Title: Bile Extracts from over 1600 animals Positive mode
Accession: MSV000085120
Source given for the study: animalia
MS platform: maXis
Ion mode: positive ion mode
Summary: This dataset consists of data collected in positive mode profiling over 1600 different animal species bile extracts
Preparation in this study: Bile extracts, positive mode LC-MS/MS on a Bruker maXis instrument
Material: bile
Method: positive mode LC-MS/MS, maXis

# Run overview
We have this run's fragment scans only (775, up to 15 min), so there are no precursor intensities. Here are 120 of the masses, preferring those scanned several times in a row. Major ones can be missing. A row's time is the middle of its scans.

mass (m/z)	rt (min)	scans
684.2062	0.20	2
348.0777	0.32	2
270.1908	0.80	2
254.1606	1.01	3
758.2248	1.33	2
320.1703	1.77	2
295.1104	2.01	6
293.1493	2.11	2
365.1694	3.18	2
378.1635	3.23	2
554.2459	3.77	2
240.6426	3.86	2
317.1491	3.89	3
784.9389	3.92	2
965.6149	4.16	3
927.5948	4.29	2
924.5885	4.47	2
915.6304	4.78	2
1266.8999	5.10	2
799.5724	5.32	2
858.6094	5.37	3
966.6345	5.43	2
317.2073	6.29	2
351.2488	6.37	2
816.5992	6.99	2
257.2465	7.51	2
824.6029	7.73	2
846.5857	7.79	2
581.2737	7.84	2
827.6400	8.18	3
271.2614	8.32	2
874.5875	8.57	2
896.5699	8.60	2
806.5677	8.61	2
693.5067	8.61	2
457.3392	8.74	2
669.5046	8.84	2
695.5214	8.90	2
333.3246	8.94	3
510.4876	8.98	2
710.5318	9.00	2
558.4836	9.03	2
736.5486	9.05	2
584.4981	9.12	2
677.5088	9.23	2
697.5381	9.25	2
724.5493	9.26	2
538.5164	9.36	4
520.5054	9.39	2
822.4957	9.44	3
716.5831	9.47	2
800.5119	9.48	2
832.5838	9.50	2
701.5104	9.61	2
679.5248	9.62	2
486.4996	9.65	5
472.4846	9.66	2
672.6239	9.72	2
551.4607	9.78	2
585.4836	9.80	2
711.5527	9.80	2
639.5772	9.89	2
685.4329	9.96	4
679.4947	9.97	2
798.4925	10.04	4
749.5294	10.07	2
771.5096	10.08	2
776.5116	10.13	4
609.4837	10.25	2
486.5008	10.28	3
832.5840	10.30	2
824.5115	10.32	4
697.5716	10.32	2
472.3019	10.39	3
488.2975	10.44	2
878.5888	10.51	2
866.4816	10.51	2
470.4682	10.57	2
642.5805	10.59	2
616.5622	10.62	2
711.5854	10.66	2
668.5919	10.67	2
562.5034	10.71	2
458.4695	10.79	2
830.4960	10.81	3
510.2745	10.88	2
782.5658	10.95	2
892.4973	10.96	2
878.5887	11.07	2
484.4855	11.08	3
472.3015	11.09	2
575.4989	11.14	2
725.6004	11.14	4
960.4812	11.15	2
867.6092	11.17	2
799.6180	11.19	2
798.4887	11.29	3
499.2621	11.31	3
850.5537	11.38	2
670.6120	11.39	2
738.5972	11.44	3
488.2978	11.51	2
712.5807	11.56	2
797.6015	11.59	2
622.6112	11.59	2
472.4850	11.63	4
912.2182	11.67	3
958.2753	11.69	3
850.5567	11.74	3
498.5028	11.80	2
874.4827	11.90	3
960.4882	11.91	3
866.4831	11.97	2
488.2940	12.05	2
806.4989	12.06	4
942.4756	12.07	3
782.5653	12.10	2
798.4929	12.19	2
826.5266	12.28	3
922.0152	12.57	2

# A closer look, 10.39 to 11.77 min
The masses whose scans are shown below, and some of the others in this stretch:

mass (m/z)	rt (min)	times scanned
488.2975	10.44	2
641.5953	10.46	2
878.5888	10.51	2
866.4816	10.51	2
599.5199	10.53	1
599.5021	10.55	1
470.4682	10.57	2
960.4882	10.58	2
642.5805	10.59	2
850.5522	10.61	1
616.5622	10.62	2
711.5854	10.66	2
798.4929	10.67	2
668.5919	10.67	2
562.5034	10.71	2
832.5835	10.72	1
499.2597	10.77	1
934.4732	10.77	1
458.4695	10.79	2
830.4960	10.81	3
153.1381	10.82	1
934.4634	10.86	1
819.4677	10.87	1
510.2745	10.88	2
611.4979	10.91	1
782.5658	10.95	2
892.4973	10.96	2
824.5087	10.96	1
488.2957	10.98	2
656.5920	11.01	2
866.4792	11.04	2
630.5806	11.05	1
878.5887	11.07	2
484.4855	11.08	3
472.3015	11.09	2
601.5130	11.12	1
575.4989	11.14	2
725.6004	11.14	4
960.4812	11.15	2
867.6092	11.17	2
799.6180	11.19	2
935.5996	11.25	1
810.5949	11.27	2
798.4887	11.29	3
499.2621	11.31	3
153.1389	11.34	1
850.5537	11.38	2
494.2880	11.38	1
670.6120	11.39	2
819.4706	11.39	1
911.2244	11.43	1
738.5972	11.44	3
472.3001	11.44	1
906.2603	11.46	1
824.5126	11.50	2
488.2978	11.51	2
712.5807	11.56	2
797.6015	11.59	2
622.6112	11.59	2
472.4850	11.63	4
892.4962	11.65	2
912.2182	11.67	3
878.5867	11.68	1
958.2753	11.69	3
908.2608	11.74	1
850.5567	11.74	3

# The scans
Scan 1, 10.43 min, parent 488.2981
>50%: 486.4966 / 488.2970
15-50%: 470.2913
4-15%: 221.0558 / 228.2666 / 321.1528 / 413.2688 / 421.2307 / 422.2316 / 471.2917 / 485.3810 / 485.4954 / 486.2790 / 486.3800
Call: Tentative composition C26H43NNaO6+.

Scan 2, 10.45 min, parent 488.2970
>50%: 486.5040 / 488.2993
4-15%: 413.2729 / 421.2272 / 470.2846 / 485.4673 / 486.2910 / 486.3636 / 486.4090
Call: Tentative composition C26H43NNaO6+. Some main peaks are unassigned, so the spectrum may be mixed.

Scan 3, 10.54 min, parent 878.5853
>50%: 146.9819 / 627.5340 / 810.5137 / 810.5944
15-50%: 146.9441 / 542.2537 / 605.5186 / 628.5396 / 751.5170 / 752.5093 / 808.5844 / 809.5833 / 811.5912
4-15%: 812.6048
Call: Tentative composition C47H86NNaO10P+. This ion alone may not settle the call.
Assigned peaks:
146.9441 CHNaO5P+
542.2537 C26H41NO9P+

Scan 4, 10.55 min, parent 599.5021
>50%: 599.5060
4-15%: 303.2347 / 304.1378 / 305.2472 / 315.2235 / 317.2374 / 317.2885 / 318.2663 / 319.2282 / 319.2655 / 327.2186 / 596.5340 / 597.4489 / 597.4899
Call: Tentative composition C37H68NaO4+. This scan alone may not settle the call.

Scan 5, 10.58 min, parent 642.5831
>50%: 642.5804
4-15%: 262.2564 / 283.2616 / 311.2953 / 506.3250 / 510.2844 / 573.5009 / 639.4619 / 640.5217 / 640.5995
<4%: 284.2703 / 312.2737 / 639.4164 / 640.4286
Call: Tentative composition C42H76NO3+. This scan alone may not settle the call.

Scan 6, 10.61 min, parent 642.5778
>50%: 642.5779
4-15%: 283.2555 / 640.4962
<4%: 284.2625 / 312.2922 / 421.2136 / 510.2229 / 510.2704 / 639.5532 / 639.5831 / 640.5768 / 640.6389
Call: Tentative composition C42H76NO3+. This scan alone may not settle the call.

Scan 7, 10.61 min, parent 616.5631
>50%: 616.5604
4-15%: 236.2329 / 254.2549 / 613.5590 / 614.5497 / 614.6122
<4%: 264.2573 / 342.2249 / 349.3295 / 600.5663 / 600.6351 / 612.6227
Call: Tentative composition C40H74NO3+. This scan alone may not settle the call.

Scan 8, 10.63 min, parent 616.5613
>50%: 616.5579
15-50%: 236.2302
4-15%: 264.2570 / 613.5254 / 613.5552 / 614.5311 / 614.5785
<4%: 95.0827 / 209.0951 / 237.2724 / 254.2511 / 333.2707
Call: Tentative composition C40H74NO3+. This scan alone may not settle the call.

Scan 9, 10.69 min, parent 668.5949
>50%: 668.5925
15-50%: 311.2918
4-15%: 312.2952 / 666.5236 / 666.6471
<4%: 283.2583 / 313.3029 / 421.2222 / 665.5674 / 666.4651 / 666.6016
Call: Reads as inorganic or metal-containing ion. This scan alone may not settle the call.

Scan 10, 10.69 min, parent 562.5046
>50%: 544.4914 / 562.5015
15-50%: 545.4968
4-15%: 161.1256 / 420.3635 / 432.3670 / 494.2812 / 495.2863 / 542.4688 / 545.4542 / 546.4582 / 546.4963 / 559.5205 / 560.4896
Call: Candidate ion formulas, none certain: C32H68NO6+ 0.63. The first would be C32H67NO6 as [M+H]+. Assuming C32H68NO6+: fragment formulas: 544.4914 C32H66NO5+, 432.3670 C24H50NO5+, 420.3635 C23H50NO5+. Losses from the precursor: H2O to 544.4914.

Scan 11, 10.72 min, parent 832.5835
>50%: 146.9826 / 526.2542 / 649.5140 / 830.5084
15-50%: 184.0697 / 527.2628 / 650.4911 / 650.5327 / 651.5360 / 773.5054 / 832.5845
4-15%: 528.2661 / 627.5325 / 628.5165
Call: Ion C48H83NO8P+, likely [M+H]+ of C48H82NO8P; structure open. Class: Glycerophospholipids.
Assigned peaks:
146.9826 C4H4O4P+
526.2542 C26H41NO8P+
627.5325 C41H71O4+
773.5054 C45H74O8P+ loss of C3H9N
832.5845 C48H83NO8P+ precursor

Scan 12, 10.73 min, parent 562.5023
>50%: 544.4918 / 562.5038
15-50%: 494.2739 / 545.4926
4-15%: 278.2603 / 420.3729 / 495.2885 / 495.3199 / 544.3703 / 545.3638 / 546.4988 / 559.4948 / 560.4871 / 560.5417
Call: Candidate ion formulas, none certain: C39H64NO+ 0.28. Losses from the precursor: H2O to 544.4918.

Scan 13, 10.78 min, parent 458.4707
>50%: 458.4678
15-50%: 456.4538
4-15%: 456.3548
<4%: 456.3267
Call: Tentative composition C32H60N+.

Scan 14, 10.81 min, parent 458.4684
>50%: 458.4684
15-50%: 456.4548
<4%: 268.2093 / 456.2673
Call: Tentative composition C32H60N+. This scan alone may not settle the call.

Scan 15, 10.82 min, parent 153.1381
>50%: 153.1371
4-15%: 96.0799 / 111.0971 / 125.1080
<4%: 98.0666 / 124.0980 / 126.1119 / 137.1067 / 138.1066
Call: Ion formula C9H17N2+; adduct and structure open. Class: Azepanes.
Assigned peaks:
96.0799 C6H10N+ loss of C3H7N
125.1080 C7H13N2+ loss of C2H4
137.1067 C8H13N2+ loss of CH4
153.1371 C9H17N2+ precursor

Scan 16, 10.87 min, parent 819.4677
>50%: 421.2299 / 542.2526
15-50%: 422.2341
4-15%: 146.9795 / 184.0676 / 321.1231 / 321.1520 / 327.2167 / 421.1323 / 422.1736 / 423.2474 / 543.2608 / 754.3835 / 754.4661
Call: Tentative composition C36H78NaO14P2+. This scan alone may not settle the call.

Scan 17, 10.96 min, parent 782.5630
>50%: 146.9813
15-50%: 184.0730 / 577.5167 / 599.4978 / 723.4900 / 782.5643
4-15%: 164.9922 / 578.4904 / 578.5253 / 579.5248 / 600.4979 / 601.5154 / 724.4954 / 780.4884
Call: Lipid PC 34:1 (C42H82NO8P, [M+Na]+); chains and positions are not fixed.
Assigned peaks:
146.9813 C2H5NaO4P+
164.9922 C2H7NaO5P+
600.4979 C36H67NNaO4+
723.4900 C39H73NaO8P+ loss of C3H9N
782.5643 C42H82NNaO8P+ precursor

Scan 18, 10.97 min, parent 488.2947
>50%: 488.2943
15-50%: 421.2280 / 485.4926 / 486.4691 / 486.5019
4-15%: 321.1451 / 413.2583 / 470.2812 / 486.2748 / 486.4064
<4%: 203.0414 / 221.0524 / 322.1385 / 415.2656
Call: Tentative composition C26H43NNaO6+. This scan alone may not settle the call.

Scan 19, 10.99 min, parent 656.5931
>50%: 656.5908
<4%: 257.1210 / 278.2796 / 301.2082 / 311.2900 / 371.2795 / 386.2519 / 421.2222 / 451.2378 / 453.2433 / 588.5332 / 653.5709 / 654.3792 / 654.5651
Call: Ion formula C41H79NNaO3+; adduct and structure open. This ion alone may not settle the call.

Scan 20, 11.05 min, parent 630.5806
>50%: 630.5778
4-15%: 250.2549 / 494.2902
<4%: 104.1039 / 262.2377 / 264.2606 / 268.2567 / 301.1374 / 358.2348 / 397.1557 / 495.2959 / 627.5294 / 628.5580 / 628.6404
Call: Tentative composition C41H76NO3+. This scan alone may not settle the call.

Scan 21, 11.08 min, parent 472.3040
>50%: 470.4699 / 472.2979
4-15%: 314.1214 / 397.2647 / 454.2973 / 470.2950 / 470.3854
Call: Tentative composition C26H43NNaO5+. This scan alone may not settle the call.

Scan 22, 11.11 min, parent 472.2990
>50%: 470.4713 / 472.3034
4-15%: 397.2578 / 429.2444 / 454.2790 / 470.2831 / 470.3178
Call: Tentative composition C26H43NNaO5+. This scan alone may not settle the call.

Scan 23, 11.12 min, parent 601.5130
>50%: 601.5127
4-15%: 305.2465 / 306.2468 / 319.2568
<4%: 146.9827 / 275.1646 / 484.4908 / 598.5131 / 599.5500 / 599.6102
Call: Candidate ion formulas, none certain: C34H69N2O6+ 0.15.

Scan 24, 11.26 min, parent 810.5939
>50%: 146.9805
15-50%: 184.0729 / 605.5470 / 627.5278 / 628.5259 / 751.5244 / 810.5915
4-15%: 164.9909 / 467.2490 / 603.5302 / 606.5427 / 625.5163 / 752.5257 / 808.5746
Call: Tentative composition C46H85NO8P+. Class: Glycerophospholipids. This scan alone may not settle the call.
Assigned peaks:
184.0729 C5H15NO4P+
751.5244 C43H76O8P+ loss of C3H9N
810.5915 C46H85NO8P+ precursor

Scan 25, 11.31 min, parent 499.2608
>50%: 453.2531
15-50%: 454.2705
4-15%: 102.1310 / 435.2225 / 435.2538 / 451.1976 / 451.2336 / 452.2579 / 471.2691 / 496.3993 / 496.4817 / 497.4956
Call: Candidate ion formulas, none certain: C24H39N2O9+ 0.14. Losses from the precursor: CH2O2 to 453.2531.

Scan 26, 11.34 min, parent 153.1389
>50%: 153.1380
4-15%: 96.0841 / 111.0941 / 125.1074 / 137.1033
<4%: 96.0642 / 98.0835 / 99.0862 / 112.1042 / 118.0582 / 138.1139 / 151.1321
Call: Ion formula C9H17N2+; adduct and structure open. This scan alone may not settle the call.

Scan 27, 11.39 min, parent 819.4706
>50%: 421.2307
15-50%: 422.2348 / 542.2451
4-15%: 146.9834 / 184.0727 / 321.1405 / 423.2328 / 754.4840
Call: Ion formula C36H78NaO14P2+; adduct and structure open. Class: Organic phosphoric acids and derivatives.
Assigned peaks:
146.9834 C4H4O4P+

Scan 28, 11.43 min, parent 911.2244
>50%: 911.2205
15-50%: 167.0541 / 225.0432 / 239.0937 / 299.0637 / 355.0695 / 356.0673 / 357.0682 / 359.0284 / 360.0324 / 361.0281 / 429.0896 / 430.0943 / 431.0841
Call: Reads as siloxane background ion. This scan alone may not settle the call.

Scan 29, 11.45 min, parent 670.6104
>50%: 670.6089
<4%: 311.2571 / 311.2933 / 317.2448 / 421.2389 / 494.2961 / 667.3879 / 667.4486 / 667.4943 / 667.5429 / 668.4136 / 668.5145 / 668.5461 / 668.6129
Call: Tentative composition C42H81NNaO3+. This ion alone may not settle the call.

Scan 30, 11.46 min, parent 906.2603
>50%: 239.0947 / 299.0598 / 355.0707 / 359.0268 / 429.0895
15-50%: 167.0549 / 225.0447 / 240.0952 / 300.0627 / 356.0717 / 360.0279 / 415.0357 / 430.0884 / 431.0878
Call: Reads as siloxane background ion.

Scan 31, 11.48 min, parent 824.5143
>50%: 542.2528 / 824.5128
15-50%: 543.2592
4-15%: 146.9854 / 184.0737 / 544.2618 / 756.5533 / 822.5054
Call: Tentative composition C46H76NNaO8P+. This ion alone may not settle the call. Some main peaks are unassigned, so the spectrum may be mixed.

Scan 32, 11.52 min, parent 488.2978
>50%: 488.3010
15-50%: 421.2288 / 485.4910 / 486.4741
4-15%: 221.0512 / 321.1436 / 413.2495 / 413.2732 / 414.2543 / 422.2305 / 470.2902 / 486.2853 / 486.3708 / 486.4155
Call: Tentative composition C26H43NNaO6+. This scan alone may not settle the call.

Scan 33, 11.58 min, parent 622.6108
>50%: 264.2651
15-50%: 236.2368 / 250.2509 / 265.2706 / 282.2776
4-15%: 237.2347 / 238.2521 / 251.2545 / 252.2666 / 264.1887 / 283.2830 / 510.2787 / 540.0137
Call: Fragments are those of a ceramide. Mass fits Cer 40:1;O2, C40H79NO3, as [M+H]+.
Assigned peaks:
236.2368 C16H30N+
238.2521 C16H32N+
250.2509 C17H32N+
252.2666 C17H34N+
264.2651 C18H34N+
282.2776 C18H36NO+

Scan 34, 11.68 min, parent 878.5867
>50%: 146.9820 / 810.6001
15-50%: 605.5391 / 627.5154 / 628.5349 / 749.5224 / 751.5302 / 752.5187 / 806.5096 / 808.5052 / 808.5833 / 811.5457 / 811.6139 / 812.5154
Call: Tentative composition C47H86NNaO10P+. This ion alone may not settle the call.
Assigned peaks:
808.5052 C42H76NNaO10P+ loss of C5H10

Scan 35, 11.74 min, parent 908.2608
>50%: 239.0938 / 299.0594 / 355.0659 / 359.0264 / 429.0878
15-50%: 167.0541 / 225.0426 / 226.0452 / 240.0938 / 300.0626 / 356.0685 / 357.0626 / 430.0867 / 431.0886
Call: Reads as siloxane background ion.

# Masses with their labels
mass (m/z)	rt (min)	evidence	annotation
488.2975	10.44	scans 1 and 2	tentatively C26H43NNaO6+
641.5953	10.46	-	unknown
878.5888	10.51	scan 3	tentatively C47H86NNaO10P+
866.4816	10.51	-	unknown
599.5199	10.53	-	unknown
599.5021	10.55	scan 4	tentatively C37H68NaO4+
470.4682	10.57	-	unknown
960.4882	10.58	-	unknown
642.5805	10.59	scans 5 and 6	tentatively C42H76NO3+
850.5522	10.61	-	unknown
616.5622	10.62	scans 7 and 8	tentatively C40H74NO3+
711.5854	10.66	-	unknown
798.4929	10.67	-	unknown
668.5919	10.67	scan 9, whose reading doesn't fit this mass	unknown
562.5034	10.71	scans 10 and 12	unknown
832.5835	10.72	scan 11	probably C48H82NO8P [M+H]+
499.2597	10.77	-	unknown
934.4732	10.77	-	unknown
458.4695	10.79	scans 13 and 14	tentatively C32H60N+
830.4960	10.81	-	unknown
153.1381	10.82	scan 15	C9H17N2+
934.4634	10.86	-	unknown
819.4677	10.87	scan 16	tentatively C36H78NaO14P2+
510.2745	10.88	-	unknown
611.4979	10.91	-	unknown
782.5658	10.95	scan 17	PC 34:1, C42H82NO8P [M+Na]+
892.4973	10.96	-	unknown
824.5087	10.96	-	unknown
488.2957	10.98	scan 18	tentatively C26H43NNaO6+
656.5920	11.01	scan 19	probably C41H79NNaO3+
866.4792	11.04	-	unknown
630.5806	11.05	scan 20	tentatively C41H76NO3+
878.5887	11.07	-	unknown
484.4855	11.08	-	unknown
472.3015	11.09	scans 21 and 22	tentatively C26H43NNaO5+
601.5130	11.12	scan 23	unknown
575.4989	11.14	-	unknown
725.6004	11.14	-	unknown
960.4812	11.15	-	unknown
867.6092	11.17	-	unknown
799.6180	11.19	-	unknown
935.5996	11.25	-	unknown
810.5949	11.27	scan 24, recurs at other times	tentatively C46H85NO8P+ (perhaps background, or a peak's tail)
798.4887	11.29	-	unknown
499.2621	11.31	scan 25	unknown
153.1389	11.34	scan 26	probably C9H17N2+
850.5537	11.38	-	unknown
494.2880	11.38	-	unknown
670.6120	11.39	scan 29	tentatively C42H81NNaO3+
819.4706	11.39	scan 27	C36H78NaO14P2+
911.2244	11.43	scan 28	probably a siloxane background ion
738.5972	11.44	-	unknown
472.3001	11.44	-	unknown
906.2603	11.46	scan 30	probably a siloxane background ion
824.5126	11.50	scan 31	tentatively C46H76NNaO8P+ (the spectrum may be mixed)
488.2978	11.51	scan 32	tentatively C26H43NNaO6+
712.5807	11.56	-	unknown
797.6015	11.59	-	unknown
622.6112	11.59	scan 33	Cer 40:1;O2, C40H79NO3 [M+H]+
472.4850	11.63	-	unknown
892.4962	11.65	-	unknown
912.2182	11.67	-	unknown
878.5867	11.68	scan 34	tentatively C47H86NNaO10P+
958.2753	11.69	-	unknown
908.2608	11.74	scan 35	probably a siloxane background ion
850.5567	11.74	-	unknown